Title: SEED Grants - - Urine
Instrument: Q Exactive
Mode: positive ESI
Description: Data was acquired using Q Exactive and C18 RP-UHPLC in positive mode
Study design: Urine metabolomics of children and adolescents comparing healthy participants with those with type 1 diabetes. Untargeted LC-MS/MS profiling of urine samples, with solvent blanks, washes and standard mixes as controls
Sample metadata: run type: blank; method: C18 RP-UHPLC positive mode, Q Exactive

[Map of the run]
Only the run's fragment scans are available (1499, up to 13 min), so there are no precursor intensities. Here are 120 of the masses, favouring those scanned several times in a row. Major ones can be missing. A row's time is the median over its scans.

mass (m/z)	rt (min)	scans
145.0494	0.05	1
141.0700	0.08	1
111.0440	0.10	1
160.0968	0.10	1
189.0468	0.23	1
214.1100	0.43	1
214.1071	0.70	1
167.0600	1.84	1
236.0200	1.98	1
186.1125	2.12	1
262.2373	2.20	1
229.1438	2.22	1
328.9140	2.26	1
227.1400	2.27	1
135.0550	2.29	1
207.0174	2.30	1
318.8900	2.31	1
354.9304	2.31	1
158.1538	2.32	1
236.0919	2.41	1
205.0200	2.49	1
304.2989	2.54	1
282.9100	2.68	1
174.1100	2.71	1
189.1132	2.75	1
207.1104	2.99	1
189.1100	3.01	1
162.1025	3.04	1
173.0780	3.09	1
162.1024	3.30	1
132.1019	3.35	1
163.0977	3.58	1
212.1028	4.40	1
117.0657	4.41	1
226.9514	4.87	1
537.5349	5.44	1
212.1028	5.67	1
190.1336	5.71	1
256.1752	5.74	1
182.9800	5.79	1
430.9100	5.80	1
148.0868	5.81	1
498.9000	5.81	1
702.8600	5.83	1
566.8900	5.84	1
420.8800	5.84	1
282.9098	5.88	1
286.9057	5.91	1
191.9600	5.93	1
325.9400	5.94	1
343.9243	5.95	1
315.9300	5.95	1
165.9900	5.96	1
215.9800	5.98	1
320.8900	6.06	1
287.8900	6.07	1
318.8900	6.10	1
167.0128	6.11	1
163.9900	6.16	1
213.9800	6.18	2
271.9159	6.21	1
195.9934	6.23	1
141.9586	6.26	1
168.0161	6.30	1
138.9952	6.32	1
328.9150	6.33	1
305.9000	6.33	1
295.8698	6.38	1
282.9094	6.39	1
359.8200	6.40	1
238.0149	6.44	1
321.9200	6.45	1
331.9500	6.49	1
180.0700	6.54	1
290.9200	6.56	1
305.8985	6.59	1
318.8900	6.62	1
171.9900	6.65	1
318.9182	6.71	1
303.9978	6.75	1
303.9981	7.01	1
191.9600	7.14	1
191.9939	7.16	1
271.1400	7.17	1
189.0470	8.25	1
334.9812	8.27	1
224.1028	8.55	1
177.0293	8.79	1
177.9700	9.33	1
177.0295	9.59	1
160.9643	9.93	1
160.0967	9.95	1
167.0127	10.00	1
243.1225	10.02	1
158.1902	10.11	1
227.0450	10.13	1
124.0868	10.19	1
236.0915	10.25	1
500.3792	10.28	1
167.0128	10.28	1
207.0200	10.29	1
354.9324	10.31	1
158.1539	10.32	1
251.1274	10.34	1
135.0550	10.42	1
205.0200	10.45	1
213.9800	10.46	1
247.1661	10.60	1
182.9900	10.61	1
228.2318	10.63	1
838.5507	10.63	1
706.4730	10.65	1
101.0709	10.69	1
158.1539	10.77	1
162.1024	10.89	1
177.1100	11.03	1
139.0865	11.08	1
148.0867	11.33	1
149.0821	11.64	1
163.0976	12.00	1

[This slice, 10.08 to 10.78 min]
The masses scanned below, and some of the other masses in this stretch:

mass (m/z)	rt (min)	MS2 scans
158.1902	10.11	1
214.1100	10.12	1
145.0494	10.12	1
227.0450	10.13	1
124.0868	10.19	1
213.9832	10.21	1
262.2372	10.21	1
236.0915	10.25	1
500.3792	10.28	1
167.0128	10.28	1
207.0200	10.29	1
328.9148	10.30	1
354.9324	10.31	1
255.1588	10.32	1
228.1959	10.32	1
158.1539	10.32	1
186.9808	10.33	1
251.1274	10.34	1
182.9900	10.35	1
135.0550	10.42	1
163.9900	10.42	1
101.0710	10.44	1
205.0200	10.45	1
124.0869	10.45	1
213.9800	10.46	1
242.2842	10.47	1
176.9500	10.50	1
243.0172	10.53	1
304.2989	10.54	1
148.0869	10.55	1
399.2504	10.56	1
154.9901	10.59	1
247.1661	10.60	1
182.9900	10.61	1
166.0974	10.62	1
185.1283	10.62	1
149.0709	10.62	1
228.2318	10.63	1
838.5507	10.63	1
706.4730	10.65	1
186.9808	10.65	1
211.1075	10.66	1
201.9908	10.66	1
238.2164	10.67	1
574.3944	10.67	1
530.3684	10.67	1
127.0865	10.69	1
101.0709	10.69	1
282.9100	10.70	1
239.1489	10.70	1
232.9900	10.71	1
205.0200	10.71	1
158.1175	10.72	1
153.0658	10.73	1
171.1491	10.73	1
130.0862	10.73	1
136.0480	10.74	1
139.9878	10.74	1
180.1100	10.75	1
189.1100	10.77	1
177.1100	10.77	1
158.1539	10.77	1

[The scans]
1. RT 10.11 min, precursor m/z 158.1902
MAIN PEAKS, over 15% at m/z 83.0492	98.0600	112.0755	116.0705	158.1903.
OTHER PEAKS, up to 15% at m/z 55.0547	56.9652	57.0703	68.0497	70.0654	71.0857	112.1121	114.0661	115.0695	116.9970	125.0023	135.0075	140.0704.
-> Composition C10H24N+; not identified further. A better scan would help confirm this.

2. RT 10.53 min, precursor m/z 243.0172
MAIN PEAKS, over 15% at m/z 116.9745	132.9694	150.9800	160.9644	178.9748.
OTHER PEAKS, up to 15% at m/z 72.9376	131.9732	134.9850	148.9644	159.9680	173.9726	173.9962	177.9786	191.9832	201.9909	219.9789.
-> Likely inorganic or metal-containing ion. Estimated probability 0.80.

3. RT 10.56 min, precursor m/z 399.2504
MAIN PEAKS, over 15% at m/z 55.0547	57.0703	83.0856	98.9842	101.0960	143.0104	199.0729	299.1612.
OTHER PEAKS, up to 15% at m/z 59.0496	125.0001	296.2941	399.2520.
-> Tentatively Tri(butoxyethyl)phosphate, CCCCOCCOP(=O)(OCCOCCCC)OCCOCCCC (C18H39O7P, [M+H]+). Estimated probability 0.51.
Candidates for C18H39O7P [M+H]+, with the chance of each:
  Tri(butoxyethyl)phosphate, CCCCOCCOP(=O)(OCCOCCCC)OCCOCCCC (0.51)
  other (0.49)
Peaks:
  399.2520 = precursor
  299.1612 = C12H28O6P+
  199.0729 = C6H16O5P+
  143.0104 = C2H8O5P+
  125.0001 = C2H6O4P+
  101.0960 = C6H13O+
  98.9842 = H4O4P+
  83.0856 = C6H11+
  59.0496 = C3H7O+
  57.0703 = C4H9+
  55.0547 = C4H7+

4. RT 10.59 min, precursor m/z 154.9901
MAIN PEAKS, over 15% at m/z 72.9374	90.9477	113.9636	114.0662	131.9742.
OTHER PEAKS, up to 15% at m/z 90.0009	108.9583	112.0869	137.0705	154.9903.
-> Likely inorganic or metal-containing ion. Estimated probability 0.80.

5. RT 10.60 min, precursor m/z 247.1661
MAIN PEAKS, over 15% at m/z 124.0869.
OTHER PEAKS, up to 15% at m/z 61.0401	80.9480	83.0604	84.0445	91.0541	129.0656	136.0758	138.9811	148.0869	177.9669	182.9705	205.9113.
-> Ion formula probably C12H19N6+. This spectrum alone may not be enough to confirm it. Estimated probability 0.72.
Peaks:
  124.0869 = C6H10N3+
  91.0541 = C7H7+

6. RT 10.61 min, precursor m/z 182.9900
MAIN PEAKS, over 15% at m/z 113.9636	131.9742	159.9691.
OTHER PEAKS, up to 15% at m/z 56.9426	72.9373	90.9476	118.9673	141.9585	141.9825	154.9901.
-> Likely inorganic or metal-containing ion. Estimated probability 0.80.

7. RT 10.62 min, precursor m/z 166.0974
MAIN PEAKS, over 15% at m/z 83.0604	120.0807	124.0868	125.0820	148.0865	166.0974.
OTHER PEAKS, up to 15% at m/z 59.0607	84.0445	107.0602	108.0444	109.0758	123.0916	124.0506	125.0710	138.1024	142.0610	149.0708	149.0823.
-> Ion C8H12N3O+, likely [M+H]+ of C8H11N3O; structure open. Estimated probability 0.86.
Candidates for C8H11N3O [M+H]+, with the chance of each:
  N-(2,5-dimethylpyrimidin-4-yl)acetamide, CC(=O)Nc1nc(C)ncc1C (in silico) (0.09)
  CC(=O)Nc1cnc(C)nc1C (in silico) (0.04)
  CC(=O)Nc1nc(C)cnc1C (in silico) (0.04)
  other (0.83)
Peaks:
  166.0974 = precursor
  149.0708 = C8H9N2O+ (loss of NH3)
  148.0865 = C8H10N3+ (loss of H2O)
  125.0710 = C6H9N2O+ (loss of C2H3N)
  124.0868 = C6H10N3+ (loss of C2H2O)
  124.0506 = C5H6N3O+ (loss of C3H6)
  109.0758 = C6H9N2+ (loss of C2H3NO)
  108.0444 = C6H6NO+ (loss of C2H6N2)
  107.0602 = C6H7N2+ (loss of C2H5NO)
  84.0445 = C4H6NO+ (loss of C4H6N2)
  83.0604 = C4H7N2+ (loss of C4H5NO)
  59.0607 = C2H7N2+

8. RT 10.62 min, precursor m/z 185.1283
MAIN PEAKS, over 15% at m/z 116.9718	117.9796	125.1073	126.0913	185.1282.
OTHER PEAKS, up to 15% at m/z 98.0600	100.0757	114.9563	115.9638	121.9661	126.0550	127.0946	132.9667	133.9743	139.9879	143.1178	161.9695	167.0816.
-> [M+H]+ of C9H16N2O2; a weak lead is N-[3-(2-oxopyrrolidin-1-yl)propyl]acetamide, CC(=O)NCCCN1CCCC1=O or something close to it. Estimated probability 0.52.
Candidates for C9H16N2O2 [M+H]+, with the chance of each:
  N-[3-(2-oxopyrrolidin-1-yl)propyl]acetamide, CC(=O)NCCCN1CCCC1=O (0.39)
  other (0.61)
Peaks:
  185.1282 = precursor
  143.1178 = C7H15N2O+ (loss of C2H2O)
  126.0913 = C7H12NO+ (loss of C2H5NO)
  125.1073 = C7H13N2+ (loss of C2H4O2)
  100.0757 = C5H10NO+ (loss of C4H7NO)
  98.0600 = C5H8NO+ (loss of C4H9NO)

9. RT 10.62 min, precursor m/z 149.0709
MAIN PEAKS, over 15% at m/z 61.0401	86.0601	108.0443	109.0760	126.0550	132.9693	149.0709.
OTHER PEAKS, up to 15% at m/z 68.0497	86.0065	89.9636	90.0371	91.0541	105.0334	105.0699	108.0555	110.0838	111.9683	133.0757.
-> Ion formula probably C8H9N2O+.

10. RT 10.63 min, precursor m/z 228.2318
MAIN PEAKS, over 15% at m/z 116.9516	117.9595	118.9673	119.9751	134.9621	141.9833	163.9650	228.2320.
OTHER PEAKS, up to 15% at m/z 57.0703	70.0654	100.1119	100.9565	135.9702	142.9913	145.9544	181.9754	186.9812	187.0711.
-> Likely inorganic or metal-containing ion. Estimated probability 0.80.

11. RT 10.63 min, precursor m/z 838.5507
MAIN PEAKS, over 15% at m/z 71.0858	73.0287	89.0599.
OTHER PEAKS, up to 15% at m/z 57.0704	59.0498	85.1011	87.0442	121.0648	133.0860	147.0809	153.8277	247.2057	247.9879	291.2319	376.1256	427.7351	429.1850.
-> Ion C42H80NO15+, likely [M+NH4]+ of C42H76O15; structure open. Estimated probability 0.85.
Candidates for C42H76O15 [M+NH4]+, with the chance of each:
  CCCCCCCCCc1ccc(OCCOCCOCCOCCOCCOCCOCCOCCOCCOCCOCCOCCOCCC(=O)O)cc1 (0.20)
  CCCCCCCCCc1ccc(OCCOCCOCCOCCOCCOCCOCCOCCOCCOCCOCCOCCOCCOC=O)cc1 (in silico) (0.13)
  CCCCCCCCCc1ccc(OCCOCCOCCOCCOCCOCCOCCOCCOCCOCCOCCOCCOCC(=O)OC)cc1 (0.05)
  other (0.62)
Peaks:
  291.2319 = C19H31O2+
  247.2057 = C17H27O+
  133.0860 = C6H13O3+
  121.0648 = C8H9O+
  89.0599 = C4H9O2+
  87.0442 = C4H7O2+
  85.1011 = C6H13+
  73.0287 = C3H5O2+
  71.0858 = C5H11+
  57.0704 = C4H9+

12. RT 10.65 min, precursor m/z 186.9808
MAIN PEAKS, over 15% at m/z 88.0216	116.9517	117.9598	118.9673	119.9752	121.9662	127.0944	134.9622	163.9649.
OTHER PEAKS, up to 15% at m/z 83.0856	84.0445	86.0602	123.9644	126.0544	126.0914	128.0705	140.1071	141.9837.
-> Likely inorganic or metal-containing ion. Estimated probability 0.80.

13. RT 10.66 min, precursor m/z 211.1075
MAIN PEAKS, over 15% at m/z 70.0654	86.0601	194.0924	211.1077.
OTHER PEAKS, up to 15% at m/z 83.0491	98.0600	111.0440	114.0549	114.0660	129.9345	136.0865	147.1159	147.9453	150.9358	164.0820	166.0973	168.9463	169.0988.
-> Ion C10H15N2O3+, likely [M+H]+ of C10H14N2O3; structure open. A better scan would help confirm this. Estimated probability 0.90.
Candidates for C10H14N2O3 [M+H]+, with the chance of each:
  Cyclic-Pro-hyp, O=C1C2CC(O)CN2C(=O)C2CCCN12 (0.44)
  other (0.56)
Peaks:
  211.1077 = precursor
  114.0549 = C5H8NO2+ (loss of C5H7NO)
  111.0440 = C6H7O2+
  98.0600 = C5H8NO+
  86.0601 = C4H8NO+
  83.0491 = C5H7O+
  70.0654 = C4H8N+

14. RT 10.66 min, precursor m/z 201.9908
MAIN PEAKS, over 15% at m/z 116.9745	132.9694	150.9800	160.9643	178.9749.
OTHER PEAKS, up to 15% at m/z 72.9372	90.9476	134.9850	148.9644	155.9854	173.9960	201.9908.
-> Likely inorganic or metal-containing ion. Estimated probability 0.80.

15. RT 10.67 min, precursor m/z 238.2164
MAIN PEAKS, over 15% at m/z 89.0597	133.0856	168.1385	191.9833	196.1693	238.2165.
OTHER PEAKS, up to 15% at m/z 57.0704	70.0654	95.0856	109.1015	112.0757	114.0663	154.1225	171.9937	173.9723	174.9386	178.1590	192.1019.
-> Ion formula probably C15H28NO+. This spectrum alone may not be enough to confirm it.

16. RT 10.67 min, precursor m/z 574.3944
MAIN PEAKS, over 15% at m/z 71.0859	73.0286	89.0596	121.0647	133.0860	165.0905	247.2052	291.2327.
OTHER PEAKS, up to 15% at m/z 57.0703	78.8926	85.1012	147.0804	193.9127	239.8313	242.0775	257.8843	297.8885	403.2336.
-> [M+NH4]+ of C30H52O9; a weak lead is CCCCCCCCCc1ccc(OCCOCCOCCOCCOCCOCCOCCC(=O)O)cc1 or something close to it. Estimated probability 0.51.
Candidates for C30H52O9 [M+NH4]+, with the chance of each:
  CCCCCCCCCc1ccc(OCCOCCOCCOCCOCCOCCOCCC(=O)O)cc1 (0.13)
  CCCCCCCCCc1ccc(OCCOCCOCCOCCOCCOCCOCCOC=O)cc1 (in silico) (0.05)
  other (0.82)
Peaks:
  403.2336 = C20H35O8+
  291.2327 = C19H31O2+
  247.2052 = C17H27O+
  165.0905 = C10H13O2+
  147.0804 = C10H11O+
  133.0860 = C6H13O3+
  121.0647 = C8H9O+
  89.0596 = C4H9O2+
  85.1012 = C6H13+
  73.0286 = C3H5O2+
  71.0859 = C5H11+
  57.0703 = C4H9+

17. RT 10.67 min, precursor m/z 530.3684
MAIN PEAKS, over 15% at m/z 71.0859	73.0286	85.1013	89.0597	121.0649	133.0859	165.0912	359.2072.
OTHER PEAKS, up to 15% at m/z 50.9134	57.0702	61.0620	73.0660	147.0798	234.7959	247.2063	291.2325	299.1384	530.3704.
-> [M+NH4]+ of C28H48O8; a weak lead is CCCCCCCCc1ccc(OCCOCCOCCOCCOCCOCCOCC=O)cc1 or something close to it. Estimated probability 0.51.
Peaks:
  530.3704 = precursor
  359.2072 = C18H31O7+
  291.2325 = C19H31O2+
  247.2063 = C17H27O+
  165.0912 = C10H13O2+
  147.0798 = C10H11O+
  121.0649 = C8H9O+
  85.1013 = C6H13+
  73.0286 = C3H5O2+
  71.0859 = C5H11+
  57.0702 = C4H9+

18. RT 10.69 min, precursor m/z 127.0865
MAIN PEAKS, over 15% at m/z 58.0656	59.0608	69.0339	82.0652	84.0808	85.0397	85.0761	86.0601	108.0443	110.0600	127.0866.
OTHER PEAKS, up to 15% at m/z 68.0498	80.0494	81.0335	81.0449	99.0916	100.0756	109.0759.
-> Composition C6H11N2O+; not identified further. Estimated probability 0.99.
Peaks:
  127.0866 = precursor
  110.0600 = C6H8NO+ (loss of NH3)
  109.0759 = C6H9N2+ (loss of H2O)
  100.0756 = C5H10NO+ (loss of HCN)
  99.0916 = C5H11N2+ (loss of CO)
  86.0601 = C4H8NO+ (loss of C2H3N)
  85.0761 = C4H9N2+ (loss of C2H2O)
  85.0397 = C3H5N2O+ (loss of C3H6)
  84.0808 = C5H10N+ (loss of HNCO)
  82.0652 = C5H8N+ (loss of CH3NO)
  81.0449 = C4H5N2+ (loss of C2H6O)
  81.0335 = C5H5O+ (loss of CH6N2)
  80.0494 = C5H6N+ (loss of CH5NO)
  69.0339 = C4H5O+ (loss of C2H6N2)
  68.0498 = C4H6N+ (loss of C2H5NO)
  59.0608 = C2H7N2+ (loss of C4H4O)
  58.0656 = C3H8N+ (loss of C3H3NO)

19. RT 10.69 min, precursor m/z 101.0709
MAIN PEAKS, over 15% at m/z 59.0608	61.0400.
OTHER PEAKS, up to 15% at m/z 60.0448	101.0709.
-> Ion formula probably C4H9N2O+. Estimated probability 0.80.
Peaks:
  101.0709 = precursor
  60.0448 = C2H6NO+ (loss of C2H3N)
  59.0608 = C2H7N2+ (loss of C2H2O)

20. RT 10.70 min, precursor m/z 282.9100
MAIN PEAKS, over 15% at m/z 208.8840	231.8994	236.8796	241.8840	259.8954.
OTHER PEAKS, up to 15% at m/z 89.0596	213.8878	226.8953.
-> Likely inorganic or metal-containing ion. Estimated probability 0.80.

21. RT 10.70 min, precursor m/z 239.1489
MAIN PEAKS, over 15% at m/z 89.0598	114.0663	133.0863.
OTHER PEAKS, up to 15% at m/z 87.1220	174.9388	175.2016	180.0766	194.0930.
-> Tentatively pentaethylene glycol, OCCOCCOCCOCCOCCO (C10H22O6, [M+H]+). Estimated probability 0.67.
Candidates for C10H22O6 [M+H]+, with the chance of each:
  pentaethylene glycol, OCCOCCOCCOCCOCCO (0.67)
  other (0.33)
Peaks:
  133.0863 = C6H13O3+
  89.0598 = C4H9O2+

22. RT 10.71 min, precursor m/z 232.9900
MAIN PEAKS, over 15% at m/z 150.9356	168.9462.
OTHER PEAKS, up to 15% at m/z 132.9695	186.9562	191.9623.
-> Likely inorganic or metal-containing ion. Estimated probability 0.80.

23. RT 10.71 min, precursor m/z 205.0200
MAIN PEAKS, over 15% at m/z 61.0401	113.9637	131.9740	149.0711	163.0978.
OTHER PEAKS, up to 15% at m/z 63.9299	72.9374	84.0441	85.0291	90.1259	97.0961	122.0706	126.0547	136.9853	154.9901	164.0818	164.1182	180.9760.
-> Probably not a sample metabolite as such: iron adduct ion, FeC4H13N4S+. Estimated probability 0.72.

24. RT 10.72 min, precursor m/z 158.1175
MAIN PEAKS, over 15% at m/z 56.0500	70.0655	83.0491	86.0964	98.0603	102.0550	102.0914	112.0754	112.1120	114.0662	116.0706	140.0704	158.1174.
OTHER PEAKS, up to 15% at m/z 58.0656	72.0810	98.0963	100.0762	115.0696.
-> Ion C8H16NO2+, likely [M+H]+ of C8H15NO2; structure open. Estimated probability 0.88.
Peaks:
  158.1174 = precursor
  112.1120 = C7H14N+ (loss of CH2O2)
  112.0754 = C6H10NO+ (loss of C2H6O)
  102.0914 = C5H12NO+ (loss of C3H4O)
  102.0550 = C4H8NO2+ (loss of C4H8)
  100.0762 = C5H10NO+ (loss of C3H6O)
  98.0963 = C6H12N+ (loss of C2H4O2)
  98.0603 = C5H8NO+ (loss of C3H8O)
  86.0964 = C5H12N+ (loss of C3H4O2)
  83.0491 = C5H7O+ (loss of C3H9NO)
  72.0810 = C4H10N+ (loss of C4H6O2)
  70.0655 = C4H8N+ (loss of C4H8O2)
  58.0656 = C3H8N+
  56.0500 = C3H6N+

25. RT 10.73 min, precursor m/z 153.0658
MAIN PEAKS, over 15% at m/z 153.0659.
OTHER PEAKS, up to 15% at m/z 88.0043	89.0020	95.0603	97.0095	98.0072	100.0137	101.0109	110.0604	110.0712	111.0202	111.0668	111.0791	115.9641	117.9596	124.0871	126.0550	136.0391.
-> Ion C7H9N2O2+, likely [M+H]+ of C7H8N2O2; structure open.

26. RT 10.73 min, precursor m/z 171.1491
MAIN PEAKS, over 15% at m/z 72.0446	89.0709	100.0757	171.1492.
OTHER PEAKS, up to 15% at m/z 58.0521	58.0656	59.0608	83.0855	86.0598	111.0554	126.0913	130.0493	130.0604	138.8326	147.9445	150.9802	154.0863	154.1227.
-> [M+H]+ of C9H18N2O; a weak lead is 3-Cyclohexyl-1,1-dimethylurea, CN(C)C(=O)NC1CCCCC1 or something close to it. Estimated probability 0.55.
Candidates for C9H18N2O [M+H]+, with the chance of each:
  3-Cyclohexyl-1,1-dimethylurea, CN(C)C(=O)NC1CCCCC1 (0.22)
  other (0.78)
Peaks:
  171.1492 = precursor
  154.1227 = C9H16NO+ (loss of NH3)
  126.0913 = C7H12NO+ (loss of C2H7N)
  100.0757 = C5H10NO+ (loss of C4H9N)
  89.0709 = C3H9N2O+ (loss of C6H10)
  83.0855 = C6H11+ (loss of C3H8N2O)
  72.0446 = C3H6NO+ (loss of C6H13N)
  58.0656 = C3H8N+

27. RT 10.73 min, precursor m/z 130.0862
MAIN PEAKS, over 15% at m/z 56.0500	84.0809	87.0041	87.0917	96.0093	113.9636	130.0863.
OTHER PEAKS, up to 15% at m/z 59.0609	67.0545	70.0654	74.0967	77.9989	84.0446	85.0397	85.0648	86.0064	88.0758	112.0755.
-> Ion C6H12NO2+, likely [M+H]+ of C6H11NO2; structure open.

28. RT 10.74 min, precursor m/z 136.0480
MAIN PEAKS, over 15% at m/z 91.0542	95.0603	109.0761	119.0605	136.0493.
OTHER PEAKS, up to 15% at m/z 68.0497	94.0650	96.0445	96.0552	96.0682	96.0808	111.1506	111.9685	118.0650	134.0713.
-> By mass alone: 96.0552 C4H6N3+, 68.0497 C4H6N+.

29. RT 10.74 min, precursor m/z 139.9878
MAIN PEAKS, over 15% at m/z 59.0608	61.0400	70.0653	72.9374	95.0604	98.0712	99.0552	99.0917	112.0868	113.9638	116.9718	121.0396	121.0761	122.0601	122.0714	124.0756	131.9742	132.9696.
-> Unknown.

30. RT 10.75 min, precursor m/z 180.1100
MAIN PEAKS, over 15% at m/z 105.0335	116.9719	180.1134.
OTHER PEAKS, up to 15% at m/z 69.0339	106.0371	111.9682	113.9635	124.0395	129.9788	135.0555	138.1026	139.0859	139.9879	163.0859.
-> Ion C9H14N3O+, likely [M+H]+ of C9H13N3O; structure open. Estimated probability 0.79. Likely class: Benzene and substituted derivatives.
Candidates for C9H13N3O [M+H]+, with the chance of each:
  N,N-bis(aminomethyl)benzamide, NCN(CN)C(=O)c1ccccc1 (0.12)
  other (0.88)
Peaks:
  180.1134 = precursor
  138.1026 = C7H12N3+ (loss of C2H2O)
  135.0555 = C7H7N2O+ (loss of C2H7N)
  105.0335 = C7H5O+ (loss of C2H9N3)

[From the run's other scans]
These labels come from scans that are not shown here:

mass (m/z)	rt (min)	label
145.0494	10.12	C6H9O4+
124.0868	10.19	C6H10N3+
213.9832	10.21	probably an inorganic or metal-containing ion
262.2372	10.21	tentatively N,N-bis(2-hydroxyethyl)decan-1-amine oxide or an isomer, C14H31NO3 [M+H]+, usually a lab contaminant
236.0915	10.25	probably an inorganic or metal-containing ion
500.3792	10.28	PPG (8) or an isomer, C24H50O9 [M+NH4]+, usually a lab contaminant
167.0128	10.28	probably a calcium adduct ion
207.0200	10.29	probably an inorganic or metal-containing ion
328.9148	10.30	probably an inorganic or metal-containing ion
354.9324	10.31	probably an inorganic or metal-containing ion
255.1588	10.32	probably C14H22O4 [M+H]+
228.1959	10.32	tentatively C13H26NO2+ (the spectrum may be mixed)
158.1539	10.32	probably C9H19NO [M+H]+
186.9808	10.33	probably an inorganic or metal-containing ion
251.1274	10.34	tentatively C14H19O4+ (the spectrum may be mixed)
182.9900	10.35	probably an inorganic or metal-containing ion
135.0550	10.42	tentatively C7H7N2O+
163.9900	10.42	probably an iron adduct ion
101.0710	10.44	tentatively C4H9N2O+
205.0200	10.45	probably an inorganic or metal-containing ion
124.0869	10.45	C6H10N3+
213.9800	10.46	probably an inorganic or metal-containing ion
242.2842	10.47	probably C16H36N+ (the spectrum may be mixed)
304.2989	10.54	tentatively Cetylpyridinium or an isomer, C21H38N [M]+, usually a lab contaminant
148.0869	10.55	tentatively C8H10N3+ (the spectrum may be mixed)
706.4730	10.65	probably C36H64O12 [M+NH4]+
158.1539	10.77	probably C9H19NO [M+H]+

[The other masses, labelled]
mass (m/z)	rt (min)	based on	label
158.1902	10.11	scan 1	probably C10H24N+
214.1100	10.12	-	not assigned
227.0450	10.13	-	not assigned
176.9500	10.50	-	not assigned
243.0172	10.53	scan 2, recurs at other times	probably an inorganic or metal-containing ion (perhaps background, or a peak's tail)
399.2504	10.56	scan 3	tentatively Tri(butoxyethyl)phosphate, C18H39O7P [M+H]+, usually a lab contaminant
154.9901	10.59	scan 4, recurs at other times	probably an inorganic or metal-containing ion (perhaps background, or a peak's tail)
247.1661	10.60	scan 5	tentatively C12H19N6+
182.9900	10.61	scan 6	probably an inorganic or metal-containing ion
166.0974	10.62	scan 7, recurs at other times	probably C8H11N3O [M+H]+ (perhaps background, or a peak's tail)
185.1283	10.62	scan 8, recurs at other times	tentatively N-[3-(2-oxopyrrolidin-1-yl)propyl]acetamide or an isomer, C9H16N2O2 [M+H]+ (perhaps background, or a peak's tail)
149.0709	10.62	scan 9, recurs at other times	tentatively C8H9N2O+ (perhaps background, or a peak's tail)
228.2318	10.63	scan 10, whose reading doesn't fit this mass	not assigned
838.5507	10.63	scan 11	probably C42H76O15 [M+NH4]+
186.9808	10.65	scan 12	probably an inorganic or metal-containing ion
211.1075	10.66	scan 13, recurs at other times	probably C10H14N2O3 [M+H]+ (perhaps background, or a peak's tail)
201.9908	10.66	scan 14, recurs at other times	probably an inorganic or metal-containing ion (perhaps background, or a peak's tail)
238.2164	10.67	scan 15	tentatively C15H28NO+
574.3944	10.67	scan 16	tentatively CCCCCCCCCc1ccc(OCCOCCOCCOCCOCCOCCOCCC(=O)O)cc1 or an isomer, C30H52O9 [M+NH4]+, usually a lab contaminant
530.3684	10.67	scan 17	tentatively CCCCCCCCc1ccc(OCCOCCOCCOCCOCCOCCOCC=O)cc1 or an isomer, C28H48O8 [M+NH4]+, usually a lab contaminant
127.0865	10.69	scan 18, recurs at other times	C6H11N2O+ (perhaps background, or a peak's tail)
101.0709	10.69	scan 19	tentatively C4H9N2O+
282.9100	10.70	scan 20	probably an inorganic or metal-containing ion
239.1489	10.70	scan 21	tentatively pentaethylene glycol, C10H22O6 [M+H]+, usually a lab contaminant
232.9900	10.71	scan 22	probably an inorganic or metal-containing ion
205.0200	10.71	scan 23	probably an iron adduct ion
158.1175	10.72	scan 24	probably C8H15NO2 [M+H]+
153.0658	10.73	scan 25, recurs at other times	probably C7H8N2O2 [M+H]+ (perhaps background, or a peak's tail)
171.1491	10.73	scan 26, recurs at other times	tentatively 3-Cyclohexyl-1,1-dimethylurea or an isomer, C9H18N2O [M+H]+ (perhaps background, or a peak's tail)
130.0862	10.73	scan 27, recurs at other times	probably C6H11NO2 [M+H]+ (perhaps background, or a peak's tail)
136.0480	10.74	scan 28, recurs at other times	not assigned (perhaps background, or a peak's tail)
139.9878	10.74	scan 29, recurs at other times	not assigned (perhaps background, or a peak's tail)
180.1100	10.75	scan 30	probably C9H13N3O [M+H]+
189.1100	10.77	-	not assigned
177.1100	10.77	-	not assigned